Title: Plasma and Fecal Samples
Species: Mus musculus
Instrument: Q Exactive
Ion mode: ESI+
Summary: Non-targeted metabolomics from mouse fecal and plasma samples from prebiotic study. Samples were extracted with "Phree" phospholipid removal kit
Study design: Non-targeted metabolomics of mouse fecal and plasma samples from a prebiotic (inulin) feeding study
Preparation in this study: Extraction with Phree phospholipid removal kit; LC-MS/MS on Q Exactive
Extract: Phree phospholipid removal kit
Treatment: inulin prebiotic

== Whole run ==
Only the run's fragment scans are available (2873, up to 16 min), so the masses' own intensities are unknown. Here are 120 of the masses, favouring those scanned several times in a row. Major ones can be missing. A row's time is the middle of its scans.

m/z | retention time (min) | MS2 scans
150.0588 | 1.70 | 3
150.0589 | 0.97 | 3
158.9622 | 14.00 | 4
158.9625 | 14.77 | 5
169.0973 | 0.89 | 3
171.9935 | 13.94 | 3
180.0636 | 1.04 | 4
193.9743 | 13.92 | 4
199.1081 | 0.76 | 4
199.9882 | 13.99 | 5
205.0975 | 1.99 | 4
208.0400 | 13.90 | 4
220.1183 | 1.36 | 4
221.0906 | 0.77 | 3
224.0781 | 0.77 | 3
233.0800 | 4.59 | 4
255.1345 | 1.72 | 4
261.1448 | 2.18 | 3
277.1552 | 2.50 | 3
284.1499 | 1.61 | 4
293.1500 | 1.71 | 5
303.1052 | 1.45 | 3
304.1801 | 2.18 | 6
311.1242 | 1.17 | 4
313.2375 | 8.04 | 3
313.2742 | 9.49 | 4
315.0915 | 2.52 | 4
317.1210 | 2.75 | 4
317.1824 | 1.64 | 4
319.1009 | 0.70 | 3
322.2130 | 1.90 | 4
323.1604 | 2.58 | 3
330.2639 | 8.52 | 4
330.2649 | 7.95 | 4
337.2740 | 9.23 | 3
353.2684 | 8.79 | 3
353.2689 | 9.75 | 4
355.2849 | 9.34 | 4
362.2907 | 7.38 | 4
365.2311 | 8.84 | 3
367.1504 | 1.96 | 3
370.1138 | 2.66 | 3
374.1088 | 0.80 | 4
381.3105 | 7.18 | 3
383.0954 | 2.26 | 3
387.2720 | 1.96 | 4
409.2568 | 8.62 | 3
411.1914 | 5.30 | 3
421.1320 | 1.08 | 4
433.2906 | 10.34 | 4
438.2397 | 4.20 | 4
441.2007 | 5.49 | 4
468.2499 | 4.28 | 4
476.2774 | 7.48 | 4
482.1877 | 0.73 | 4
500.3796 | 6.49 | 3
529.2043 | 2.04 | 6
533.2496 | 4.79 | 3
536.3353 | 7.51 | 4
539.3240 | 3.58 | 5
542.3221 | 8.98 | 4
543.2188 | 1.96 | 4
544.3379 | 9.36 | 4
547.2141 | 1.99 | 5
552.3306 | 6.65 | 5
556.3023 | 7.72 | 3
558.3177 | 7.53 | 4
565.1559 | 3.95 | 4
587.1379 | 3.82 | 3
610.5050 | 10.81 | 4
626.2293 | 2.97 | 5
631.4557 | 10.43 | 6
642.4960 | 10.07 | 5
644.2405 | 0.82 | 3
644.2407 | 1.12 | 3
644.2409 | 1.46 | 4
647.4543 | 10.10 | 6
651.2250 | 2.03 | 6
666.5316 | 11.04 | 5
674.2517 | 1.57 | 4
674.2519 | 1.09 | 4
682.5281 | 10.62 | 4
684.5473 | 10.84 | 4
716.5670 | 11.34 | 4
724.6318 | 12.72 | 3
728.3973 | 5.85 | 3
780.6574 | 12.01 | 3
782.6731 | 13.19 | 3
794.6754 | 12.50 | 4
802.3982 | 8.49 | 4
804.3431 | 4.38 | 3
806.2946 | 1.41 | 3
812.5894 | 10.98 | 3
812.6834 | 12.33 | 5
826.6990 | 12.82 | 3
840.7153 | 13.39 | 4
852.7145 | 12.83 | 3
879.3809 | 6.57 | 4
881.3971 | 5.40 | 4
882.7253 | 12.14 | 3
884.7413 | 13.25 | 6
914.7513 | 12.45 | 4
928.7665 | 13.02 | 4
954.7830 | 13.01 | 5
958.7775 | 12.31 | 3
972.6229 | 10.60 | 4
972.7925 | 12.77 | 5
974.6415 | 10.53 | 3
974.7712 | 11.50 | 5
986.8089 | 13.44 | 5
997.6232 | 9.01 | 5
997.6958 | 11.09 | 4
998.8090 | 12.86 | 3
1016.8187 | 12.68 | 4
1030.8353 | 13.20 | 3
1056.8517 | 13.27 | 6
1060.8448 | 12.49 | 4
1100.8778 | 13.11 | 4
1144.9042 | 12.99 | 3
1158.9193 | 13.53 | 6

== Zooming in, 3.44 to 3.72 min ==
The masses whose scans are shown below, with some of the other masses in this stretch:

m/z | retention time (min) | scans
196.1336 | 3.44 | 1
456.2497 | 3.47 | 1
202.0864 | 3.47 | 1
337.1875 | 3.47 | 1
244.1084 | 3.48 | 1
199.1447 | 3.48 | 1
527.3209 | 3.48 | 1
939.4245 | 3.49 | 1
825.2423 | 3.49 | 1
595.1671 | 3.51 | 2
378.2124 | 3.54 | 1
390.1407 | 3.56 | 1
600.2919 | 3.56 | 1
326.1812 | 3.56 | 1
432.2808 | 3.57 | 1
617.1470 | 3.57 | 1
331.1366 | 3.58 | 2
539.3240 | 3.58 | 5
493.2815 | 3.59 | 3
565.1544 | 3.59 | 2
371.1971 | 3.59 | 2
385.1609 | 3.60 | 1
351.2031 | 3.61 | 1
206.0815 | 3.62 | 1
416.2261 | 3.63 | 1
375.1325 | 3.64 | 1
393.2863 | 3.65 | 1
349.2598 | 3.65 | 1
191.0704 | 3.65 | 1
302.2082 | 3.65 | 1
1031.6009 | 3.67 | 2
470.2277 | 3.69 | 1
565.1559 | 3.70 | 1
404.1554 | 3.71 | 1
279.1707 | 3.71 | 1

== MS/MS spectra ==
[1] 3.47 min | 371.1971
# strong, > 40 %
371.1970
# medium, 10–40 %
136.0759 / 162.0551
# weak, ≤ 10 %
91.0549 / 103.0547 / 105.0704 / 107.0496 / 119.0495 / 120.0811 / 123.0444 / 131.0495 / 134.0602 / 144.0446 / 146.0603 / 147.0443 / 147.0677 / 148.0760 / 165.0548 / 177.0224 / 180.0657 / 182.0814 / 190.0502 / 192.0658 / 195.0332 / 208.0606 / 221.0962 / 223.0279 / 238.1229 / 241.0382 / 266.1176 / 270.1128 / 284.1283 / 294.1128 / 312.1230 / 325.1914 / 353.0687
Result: The ion is C21H27N2O4+. Estimated probability 0.99.
Peak assignments:
91.0549: C7H7+
103.0547: C8H7+
105.0704: C8H9+
107.0496: C7H7O+
119.0495: C8H7O+
123.0444: C7H7O2+
131.0495: C9H7O+
134.0602: C8H8NO+
136.0759: C8H10NO+
147.0443: C9H7O2+
162.0551: C9H8NO2+
165.0548: C9H9O3+
180.0657: C9H10NO3+ loss of C12H17NO
182.0814: C9H12NO3+ loss of C12H15NO
208.0606: C10H10NO4+ loss of C11H17N
221.0962: C16H13O+ loss of C5H14N2O3
238.1229: C16H16NO+ loss of C5H11NO3
266.1176: C17H16NO2+ loss of C4H11NO2
270.1128: C16H16NO3+ loss of C5H11NO
284.1283: C17H18NO3+ loss of C4H9NO
312.1230: C18H18NO4+ loss of C3H9N
371.1970: C21H27N2O4+ precursor

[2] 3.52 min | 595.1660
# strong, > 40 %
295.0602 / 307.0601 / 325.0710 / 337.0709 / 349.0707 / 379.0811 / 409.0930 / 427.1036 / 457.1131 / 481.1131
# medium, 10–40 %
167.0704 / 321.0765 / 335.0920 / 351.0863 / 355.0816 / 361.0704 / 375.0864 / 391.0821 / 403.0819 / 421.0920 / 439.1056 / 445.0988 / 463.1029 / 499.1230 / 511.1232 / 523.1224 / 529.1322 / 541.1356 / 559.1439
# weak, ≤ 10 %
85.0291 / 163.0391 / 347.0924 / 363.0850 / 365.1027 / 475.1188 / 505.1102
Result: C27H30O15, seen as [M+H]+. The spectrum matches Vicenin 2, O=c1cc(-c2ccc(O)cc2)oc2c(C3OC(CO)C(O)C(O)C3O)c(O)c(C3OC(CO)C(O)C(O)C3O)c(O)c12 (MSI level 2). The isomer 5,7-dihydroxy-3-(4-hydroxyphenyl)-6,8-bis[3,4,5-trihydroxy-6-(hydroxymethyl)oxan-2-yl]chromen-4-one (O=c1c(-c2ccc(O)cc2)coc2c(C3OC(CO)C(O)C(O)C3O)c(O)c(C3OC(CO)C(O)C(O)C3O)c(O)c12) fits about as well. Class: Flavonoids.
Peak assignments:
295.0602: C17H11O5+
307.0601: C18H11O5+
321.0765: C19H13O5+
325.0710: C18H13O6+
335.0920: C20H15O5+
337.0709: C19H13O6+
351.0863: C20H15O6+
355.0816: C19H15O7+
365.1027: C21H17O6+
427.1036: C22H19O9+ loss of C5H12O6
457.1131: C23H21O10+ loss of C4H10O5
463.1029: C25H19O9+
481.1131: C25H21O10+
499.1230: C25H23O11+
511.1232: C26H23O11+
523.1224: C27H23O11+
541.1356: C27H25O12+ loss of 3 H2O
559.1439: C27H27O13+ loss of 2 H2O

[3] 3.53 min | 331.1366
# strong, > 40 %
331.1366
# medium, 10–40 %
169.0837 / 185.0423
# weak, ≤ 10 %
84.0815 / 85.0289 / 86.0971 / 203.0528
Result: C13H24NaO8+; most likely C13H24O8 as [M+Na]+. No structure assigned. Estimated probability 0.99. Class: Fatty Acyls.
Peak assignments:
85.0289: C4H5O2+
169.0837: C7H14NaO3+ loss of C6H10O5
185.0423: C6H10NaO5+ loss of C7H14O3
203.0528: C6H12NaO6+ loss of C7H12O2
331.1366: C13H24NaO8+ precursor

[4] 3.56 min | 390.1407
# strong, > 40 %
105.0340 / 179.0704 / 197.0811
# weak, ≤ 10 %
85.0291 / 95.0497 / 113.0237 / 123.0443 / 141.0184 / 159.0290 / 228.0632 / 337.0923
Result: C16H24NO10+; most likely C16H20O10 as [M+NH4]+. No structure assigned. Estimated probability 0.99. Class: Organooxygen compounds.
Peak assignments:
105.0340: C7H5O+
123.0443: C7H7O2+
141.0184: C6H5O4+
179.0704: C10H11O3+
197.0811: C10H13O4+ loss of C6H11NO6

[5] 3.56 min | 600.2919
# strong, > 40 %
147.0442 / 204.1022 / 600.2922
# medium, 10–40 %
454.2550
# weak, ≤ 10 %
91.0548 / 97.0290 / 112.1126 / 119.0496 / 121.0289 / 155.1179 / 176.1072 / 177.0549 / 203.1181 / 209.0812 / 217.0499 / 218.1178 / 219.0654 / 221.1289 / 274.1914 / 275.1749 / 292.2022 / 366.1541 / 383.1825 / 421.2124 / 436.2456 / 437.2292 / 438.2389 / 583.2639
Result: C31H42N3O9+; most likely C31H41N3O9 as [M+H]+. No structure assigned. Estimated probability 0.99. Class: Organooxygen compounds.
Peak assignments:
97.0290: C5H5O2+
119.0496: C8H7O+
147.0442: C9H7O2+
177.0549: C10H9O3+
203.1181: C12H15N2O+
204.1022: C12H14NO2+
218.1178: C13H16NO2+
274.1914: C16H24N3O+
292.2022: C16H26N3O2+
438.2389: C25H32N3O4+ loss of C6H10O5
454.2550: C22H36N3O7+ loss of C9H6O2
600.2922: C31H42N3O9+ precursor

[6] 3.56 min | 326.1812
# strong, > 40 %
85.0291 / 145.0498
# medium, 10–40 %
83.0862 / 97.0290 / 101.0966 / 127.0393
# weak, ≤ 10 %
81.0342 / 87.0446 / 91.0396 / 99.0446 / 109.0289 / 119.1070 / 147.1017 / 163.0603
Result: Elutes with scan 3, and together they fit one molecule, C13H24O8, as [M+Na]+ there and [M+NH4]+ here. That would make the ion C13H28NO8+.
Peak assignments:
83.0862: C6H11+
85.0291: C4H5O2+
91.0396: C3H7O3+
97.0290: C5H5O2+
99.0446: C5H7O2+
101.0966: C6H13O+
109.0289: C6H5O2+
127.0393: C6H7O3+
145.0498: C6H9O4+
147.1017: C7H15O3+ loss of C6H13NO5
163.0603: C6H11O5+ loss of C7H17NO3

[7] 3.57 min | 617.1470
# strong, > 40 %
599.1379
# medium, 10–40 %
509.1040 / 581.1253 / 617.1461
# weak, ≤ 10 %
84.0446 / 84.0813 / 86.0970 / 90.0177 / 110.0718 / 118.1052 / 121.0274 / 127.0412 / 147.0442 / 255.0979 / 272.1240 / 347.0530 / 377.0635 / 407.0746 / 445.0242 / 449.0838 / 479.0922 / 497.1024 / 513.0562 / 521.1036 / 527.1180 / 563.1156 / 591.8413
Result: Elutes with scan 2, and the two masses fit one molecule, C27H30O15, as [M+H]+ there and [M+Na]+ here. [M+Na]+ of C27H30O15, probably Vicenin 2, O=c1cc(-c2ccc(O)cc2)oc2c(C3OC(CO)C(O)C(O)C3O)c(O)c(C3OC(CO)C(O)C(O)C3O)c(O)c12. Estimated probability 0.80. Class: Flavonoids.
Chance of each structure for C27H30O15 [M+Na]+:
Vicenin 2, O=c1cc(-c2ccc(O)cc2)oc2c(C3OC(CO)C(O)C(O)C3O)c(O)c(C3OC(CO)C(O)C(O)C3O)c(O)c12 80%
O=c1c(-c2ccc(O)cc2)coc2c(C3OC(CO)C(O)C(O)C3O)c(O)c(C3OC(CO)C(O)C(O)C3O)c(O)c12 4%
something else 16%
Peak assignments:
599.1379: C27H28NaO14+ loss of H2O
617.1461: C27H30NaO15+ precursor

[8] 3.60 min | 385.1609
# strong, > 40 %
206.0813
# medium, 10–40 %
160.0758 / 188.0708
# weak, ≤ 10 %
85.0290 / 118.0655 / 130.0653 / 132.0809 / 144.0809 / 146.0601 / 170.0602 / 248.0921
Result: C17H25N2O8+; most likely C17H21NO8 as [M+NH4]+. No structure assigned. Estimated probability 0.99. Class: Indoles and derivatives.
Chance of each structure for C17H21NO8 [M+NH4]+:
O=C(O)C(Cc1c[nH]c2ccccc12)OC1OC(CO)C(O)C(O)C1O (in silico) 12%
something else 88%
Peak assignments:
118.0655: C8H8N+
130.0653: C9H8N+
146.0601: C9H8NO+
160.0758: C10H10NO+
188.0708: C11H10NO2+ loss of C6H15NO6
206.0813: C11H12NO3+ loss of C6H13NO5

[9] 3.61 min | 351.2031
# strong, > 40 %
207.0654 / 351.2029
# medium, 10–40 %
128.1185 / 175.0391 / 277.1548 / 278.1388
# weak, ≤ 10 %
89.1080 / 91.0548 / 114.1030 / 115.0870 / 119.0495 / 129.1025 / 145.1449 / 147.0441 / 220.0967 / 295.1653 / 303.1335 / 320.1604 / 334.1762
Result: C17H27N4O4+; most likely C17H26N4O4 as [M+H]+. No structure assigned. Estimated probability 0.97. Class: Cinnamic acids and derivatives.
Chance of each structure for C17H26N4O4 [M+H]+:
CNC(=N)NCCCCNC(=O)C=Cc1cc(OC)c(O)c(OC)c1 (in silico) 12%
something else 88%
Peak assignments:
114.1030: C5H12N3+
119.0495: C8H7O+
128.1185: C6H14N3+
129.1025: C6H13N2O+
147.0441: C9H7O2+
175.0391: C10H7O3+ loss of C7H20N4O
207.0654: C11H11O4+ loss of C6H16N4
277.1548: C15H21N2O3+ loss of C2H6N2O
278.1388: C15H20NO4+ loss of C2H7N3
295.1653: C15H23N2O4+ loss of C2H4N2
334.1762: C17H24N3O4+ loss of NH3
351.2029: C17H27N4O4+ precursor

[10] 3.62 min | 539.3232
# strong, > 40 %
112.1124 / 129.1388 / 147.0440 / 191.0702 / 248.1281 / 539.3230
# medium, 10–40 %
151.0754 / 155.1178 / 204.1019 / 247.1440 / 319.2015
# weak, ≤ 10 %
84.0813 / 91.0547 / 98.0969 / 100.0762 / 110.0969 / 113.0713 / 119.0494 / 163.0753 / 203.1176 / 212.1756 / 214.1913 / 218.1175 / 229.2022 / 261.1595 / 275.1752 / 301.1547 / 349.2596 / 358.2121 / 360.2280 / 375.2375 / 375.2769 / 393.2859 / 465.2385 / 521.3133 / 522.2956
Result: C30H43N4O5+; most likely C30H42N4O5 as [M+H]+. No structure assigned. Estimated probability 0.97.
Chance of each structure for C30H42N4O5 [M+H]+:
COc1ccc(C=CC(=O)N2CCCCNCCCNC(c3ccc(O)cc3)CC(=O)NCCC2)cc1OC (in silico) 13%
something else 87%
Peak assignments:
84.0813: C5H10N+
98.0969: C6H12N+
100.0762: C5H10NO+
112.1124: C7H14N+
119.0494: C8H7O+
129.1388: C7H17N2+
147.0440: C9H7O2+
151.0754: C9H11O2+
155.1178: C8H15N2O+
163.0753: C10H11O2+
191.0702: C11H11O3+
204.1019: C12H14NO2+
214.1913: C11H24N3O+
229.2022: C11H25N4O+
247.1440: C14H19N2O2+
248.1281: C14H18NO3+
275.1752: C16H23N2O2+
301.1547: C17H21N2O3+
319.2015: C18H27N2O3+
360.2280: C20H30N3O3+ loss of C10H13NO2
393.2859: C21H37N4O3+ loss of C9H6O2
539.3230: C30H43N4O5+ precursor

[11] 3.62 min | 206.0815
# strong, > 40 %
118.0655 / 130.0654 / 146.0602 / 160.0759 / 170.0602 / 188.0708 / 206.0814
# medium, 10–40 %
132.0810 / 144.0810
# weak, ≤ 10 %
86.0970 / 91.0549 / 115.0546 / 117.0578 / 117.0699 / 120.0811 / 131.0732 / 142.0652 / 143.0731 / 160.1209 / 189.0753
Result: [M+H]+ of Indolelactic acid (C11H11NO3); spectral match. C(c1c[nH]c2ccccc12)C(O)C(=O)O.
Peak assignments:
115.0546: C9H7+ loss of C2H5NO3
118.0655: C8H8N+ (*c1c[nH]c2ccccc12)
130.0654: C9H8N+ indolylmethyl (quinolinium)
132.0810: C9H10N+ (*Cc1c[nH]c2ccccc12)
142.0652: C10H8N+ loss of CH2O2 + H2O
144.0810: C10H10N+ loss of CH2O3
146.0602: C9H8NO+ loss of C2H4O2
160.0759: C10H10NO+ loss of CH2O2
170.0602: C11H8NO+ loss of 2 H2O
188.0708: C11H10NO2+ loss of H2O
206.0814: C11H12NO3+ precursor

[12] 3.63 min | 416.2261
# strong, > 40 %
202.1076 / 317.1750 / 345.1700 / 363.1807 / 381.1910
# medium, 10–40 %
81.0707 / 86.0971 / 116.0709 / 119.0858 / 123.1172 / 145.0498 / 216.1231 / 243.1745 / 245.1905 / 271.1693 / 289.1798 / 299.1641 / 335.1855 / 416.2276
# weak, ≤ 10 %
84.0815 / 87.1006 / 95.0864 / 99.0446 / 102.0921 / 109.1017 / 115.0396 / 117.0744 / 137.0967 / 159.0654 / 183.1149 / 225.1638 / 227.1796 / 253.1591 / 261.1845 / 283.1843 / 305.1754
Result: The ion is C20H34NO8+. Estimated probability 0.99.
Peak assignments:
81.0707: C6H9+
99.0446: C5H7O2+
109.1017: C8H13+
115.0396: C5H7O3+
119.0858: C9H11+
123.1172: C9H15+
137.0967: C9H13O+
145.0498: C6H9O4+
159.0654: C7H11O4+
202.1076: C9H16NO4+
216.1231: C10H18NO4+
225.1638: C17H21+
227.1796: C17H23+
243.1745: C17H23O+
245.1905: C17H25O+ loss of C3H9NO7
253.1591: C18H21O+
261.1845: C17H25O2+ loss of C3H9NO6
271.1693: C18H23O2+
289.1798: C18H25O3+
299.1641: C19H23O3+
317.1750: C19H25O4+
335.1855: C19H27O5+
345.1700: C20H25O5+
363.1807: C20H27O6+ loss of 2 H2O + NH3
381.1910: C20H29O7+ loss of H2O + NH3
416.2276: C20H34NO8+ precursor

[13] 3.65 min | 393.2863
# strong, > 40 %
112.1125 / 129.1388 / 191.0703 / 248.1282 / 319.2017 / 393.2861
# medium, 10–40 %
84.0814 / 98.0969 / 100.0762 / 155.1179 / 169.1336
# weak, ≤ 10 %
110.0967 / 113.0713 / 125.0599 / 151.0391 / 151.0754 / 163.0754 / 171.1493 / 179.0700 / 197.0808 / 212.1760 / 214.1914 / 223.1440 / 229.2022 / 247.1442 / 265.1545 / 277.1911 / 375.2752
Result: Level 3: related to the [M+H]+ ion of a known compound, CCc1ccc(C(=O)NCCCNCCCCNCCCN)cc1, with +C2H2O2 (+58.0055 Da). (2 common, 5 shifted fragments) Formula C21H36N4O3, [M+H]+. Treat the relationship as a lead only.
Peak assignments:
112.1125: C7H14N+
129.1388: C7H17N2+
163.0754: C10H11O2+
191.0703: C11H11O3+
247.1442: C14H19N2O2+ loss of C7H18N2O
248.1282: C14H18NO3+ loss of C7H19N3
319.2017: C18H27N2O3+ loss of C3H10N2
375.2752: C21H35N4O2+ loss of H2O
393.2861: C21H37N4O3+ precursor

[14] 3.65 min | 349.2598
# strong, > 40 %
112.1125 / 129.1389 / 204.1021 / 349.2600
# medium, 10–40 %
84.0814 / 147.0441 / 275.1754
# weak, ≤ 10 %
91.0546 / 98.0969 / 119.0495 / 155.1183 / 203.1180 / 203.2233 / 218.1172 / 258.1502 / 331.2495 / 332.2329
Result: Level 3: related to the [M+H]+ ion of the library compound, CCc1ccc(C(=O)NCCCNCCCCNCCCN)cc1, with +O -H2 (+13.9793 Da). (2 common, 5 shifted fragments) That gives C19H32N4O2 ([M+H]+). Probably CH2 oxidized to a carbonyl; the site is not known.
Peak assignments:
112.1125: C7H14N+
119.0495: C8H7O+
129.1389: C7H17N2+
147.0441: C9H7O2+
203.1180: C12H15N2O+ loss of C7H18N2O
204.1021: C12H14NO2+ loss of C7H19N3
275.1754: C16H23N2O2+ loss of C3H10N2
331.2495: C19H31N4O+ loss of H2O
349.2600: C19H33N4O2+ precursor

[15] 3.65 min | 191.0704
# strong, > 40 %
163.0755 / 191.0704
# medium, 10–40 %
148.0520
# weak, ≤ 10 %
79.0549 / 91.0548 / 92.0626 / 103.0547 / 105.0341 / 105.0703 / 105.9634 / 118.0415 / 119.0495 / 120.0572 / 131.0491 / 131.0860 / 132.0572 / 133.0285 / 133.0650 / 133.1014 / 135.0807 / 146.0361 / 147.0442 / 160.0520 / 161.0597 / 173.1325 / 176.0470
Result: The ion is C11H11O3+. Estimated probability 1.00. Class: Cinnamic acids and derivatives.
Peak assignments:
103.0547: C8H7+ loss of C3H4O3
105.0703: C8H9+ loss of C3H2O3
119.0495: C8H7O+ loss of C3H4O2
133.0285: C8H5O2+ loss of C3H6O
133.0650: C9H9O+ loss of C2H2O2
148.0520: C9H8O2+•
160.0520: C10H8O2+•
163.0755: C10H11O2+ loss of CO
176.0470: C10H8O3+•
191.0704: C11H11O3+ precursor

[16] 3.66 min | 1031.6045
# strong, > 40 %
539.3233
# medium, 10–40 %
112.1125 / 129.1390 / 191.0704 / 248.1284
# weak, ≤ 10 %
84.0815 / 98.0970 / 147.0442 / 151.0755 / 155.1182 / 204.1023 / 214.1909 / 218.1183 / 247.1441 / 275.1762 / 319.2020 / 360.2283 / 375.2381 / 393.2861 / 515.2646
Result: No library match. No confident formula. Small ions: 129.1390 C7H17N2+, 112.1125 C7H14N+.

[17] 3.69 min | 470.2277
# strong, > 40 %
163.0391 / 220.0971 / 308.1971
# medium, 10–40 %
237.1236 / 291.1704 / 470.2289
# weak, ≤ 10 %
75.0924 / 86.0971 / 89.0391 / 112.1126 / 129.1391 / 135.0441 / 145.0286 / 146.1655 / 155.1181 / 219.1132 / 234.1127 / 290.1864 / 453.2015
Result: [M+H]+ of C25H31N3O6; a weak lead is NCCCN(CCCCNC(=O)C=Cc1ccc(O)c(O)c1)C(=O)C=Cc1ccc(O)c(O)c1 or something close to it. Estimated probability 0.52.
Peak assignments:
163.0391: C9H7O3+
220.0971: C12H14NO3+
237.1236: C12H17N2O3+
290.1864: C16H24N3O2+ loss of C9H8O4
291.1704: C16H23N2O3+ loss of C9H9NO3
308.1971: C16H26N3O3+ loss of C9H6O3
470.2289: C25H32N3O6+ precursor

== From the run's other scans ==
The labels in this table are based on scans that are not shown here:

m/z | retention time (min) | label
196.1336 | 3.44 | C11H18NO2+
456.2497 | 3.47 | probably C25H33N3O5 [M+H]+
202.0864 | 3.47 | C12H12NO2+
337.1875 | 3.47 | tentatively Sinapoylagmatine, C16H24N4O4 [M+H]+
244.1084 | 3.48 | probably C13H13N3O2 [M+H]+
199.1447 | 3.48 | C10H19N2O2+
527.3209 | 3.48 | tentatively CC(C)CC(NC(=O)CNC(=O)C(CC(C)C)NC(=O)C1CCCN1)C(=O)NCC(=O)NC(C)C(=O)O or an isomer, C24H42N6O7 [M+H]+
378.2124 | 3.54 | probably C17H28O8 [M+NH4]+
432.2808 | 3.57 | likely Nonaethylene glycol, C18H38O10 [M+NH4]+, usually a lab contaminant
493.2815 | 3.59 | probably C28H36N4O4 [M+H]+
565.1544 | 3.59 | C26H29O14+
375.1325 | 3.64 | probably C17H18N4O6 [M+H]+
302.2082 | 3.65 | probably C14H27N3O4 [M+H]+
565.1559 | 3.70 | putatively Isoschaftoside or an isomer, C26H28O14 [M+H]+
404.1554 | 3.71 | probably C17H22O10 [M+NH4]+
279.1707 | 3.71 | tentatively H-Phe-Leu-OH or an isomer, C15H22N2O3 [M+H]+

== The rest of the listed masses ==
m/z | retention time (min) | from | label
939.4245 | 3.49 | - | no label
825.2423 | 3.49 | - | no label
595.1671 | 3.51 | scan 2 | putatively Vicenin 2 or an isomer, C27H30O15 [M+H]+
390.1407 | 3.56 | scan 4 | probably C16H20O10 [M+NH4]+
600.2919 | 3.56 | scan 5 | probably C31H41N3O9 [M+H]+
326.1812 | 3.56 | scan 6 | probably C13H24O8 [M+NH4]+
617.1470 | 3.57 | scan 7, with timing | probably [M+Na]+ of the molecule that gives 595.1671 (putatively Vicenin 2 or an isomer)
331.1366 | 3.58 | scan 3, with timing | probably [M+Na]+ of the molecule that gives 326.1812 (C13H24O8)
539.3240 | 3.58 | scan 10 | probably C30H42N4O5 [M+H]+
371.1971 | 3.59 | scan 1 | C21H27N2O4+
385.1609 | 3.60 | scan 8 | probably C17H21NO8 [M+NH4]+
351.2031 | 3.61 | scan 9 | probably C17H26N4O4 [M+H]+
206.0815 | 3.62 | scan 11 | putatively Indolelactic acid, C11H11NO3 [M+H]+
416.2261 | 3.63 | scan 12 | C20H34NO8+
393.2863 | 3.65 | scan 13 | probably C21H36N4O3 [M+H]+
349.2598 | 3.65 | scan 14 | probably C19H32N4O2 [M+H]+
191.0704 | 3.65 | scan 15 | C11H11O3+
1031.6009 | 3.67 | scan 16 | no label
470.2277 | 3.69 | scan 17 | tentatively NCCCN(CCCCNC(=O)C=Cc1ccc(O)c(O)c1)C(=O)C=Cc1ccc(O)c(O)c1 or an isomer, C25H31N3O6 [M+H]+

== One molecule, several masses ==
- At 3.51 min, 2 masses probably come from one molecule, putatively Vicenin 2 or an isomer (C27H30O15): 595.1671 [M+H]+ and 617.1470 [M+Na]+.
- At 3.56 min, 2 masses probably come from one molecule, C13H24O8: 326.1812 [M+NH4]+ and 331.1366 [M+Na]+.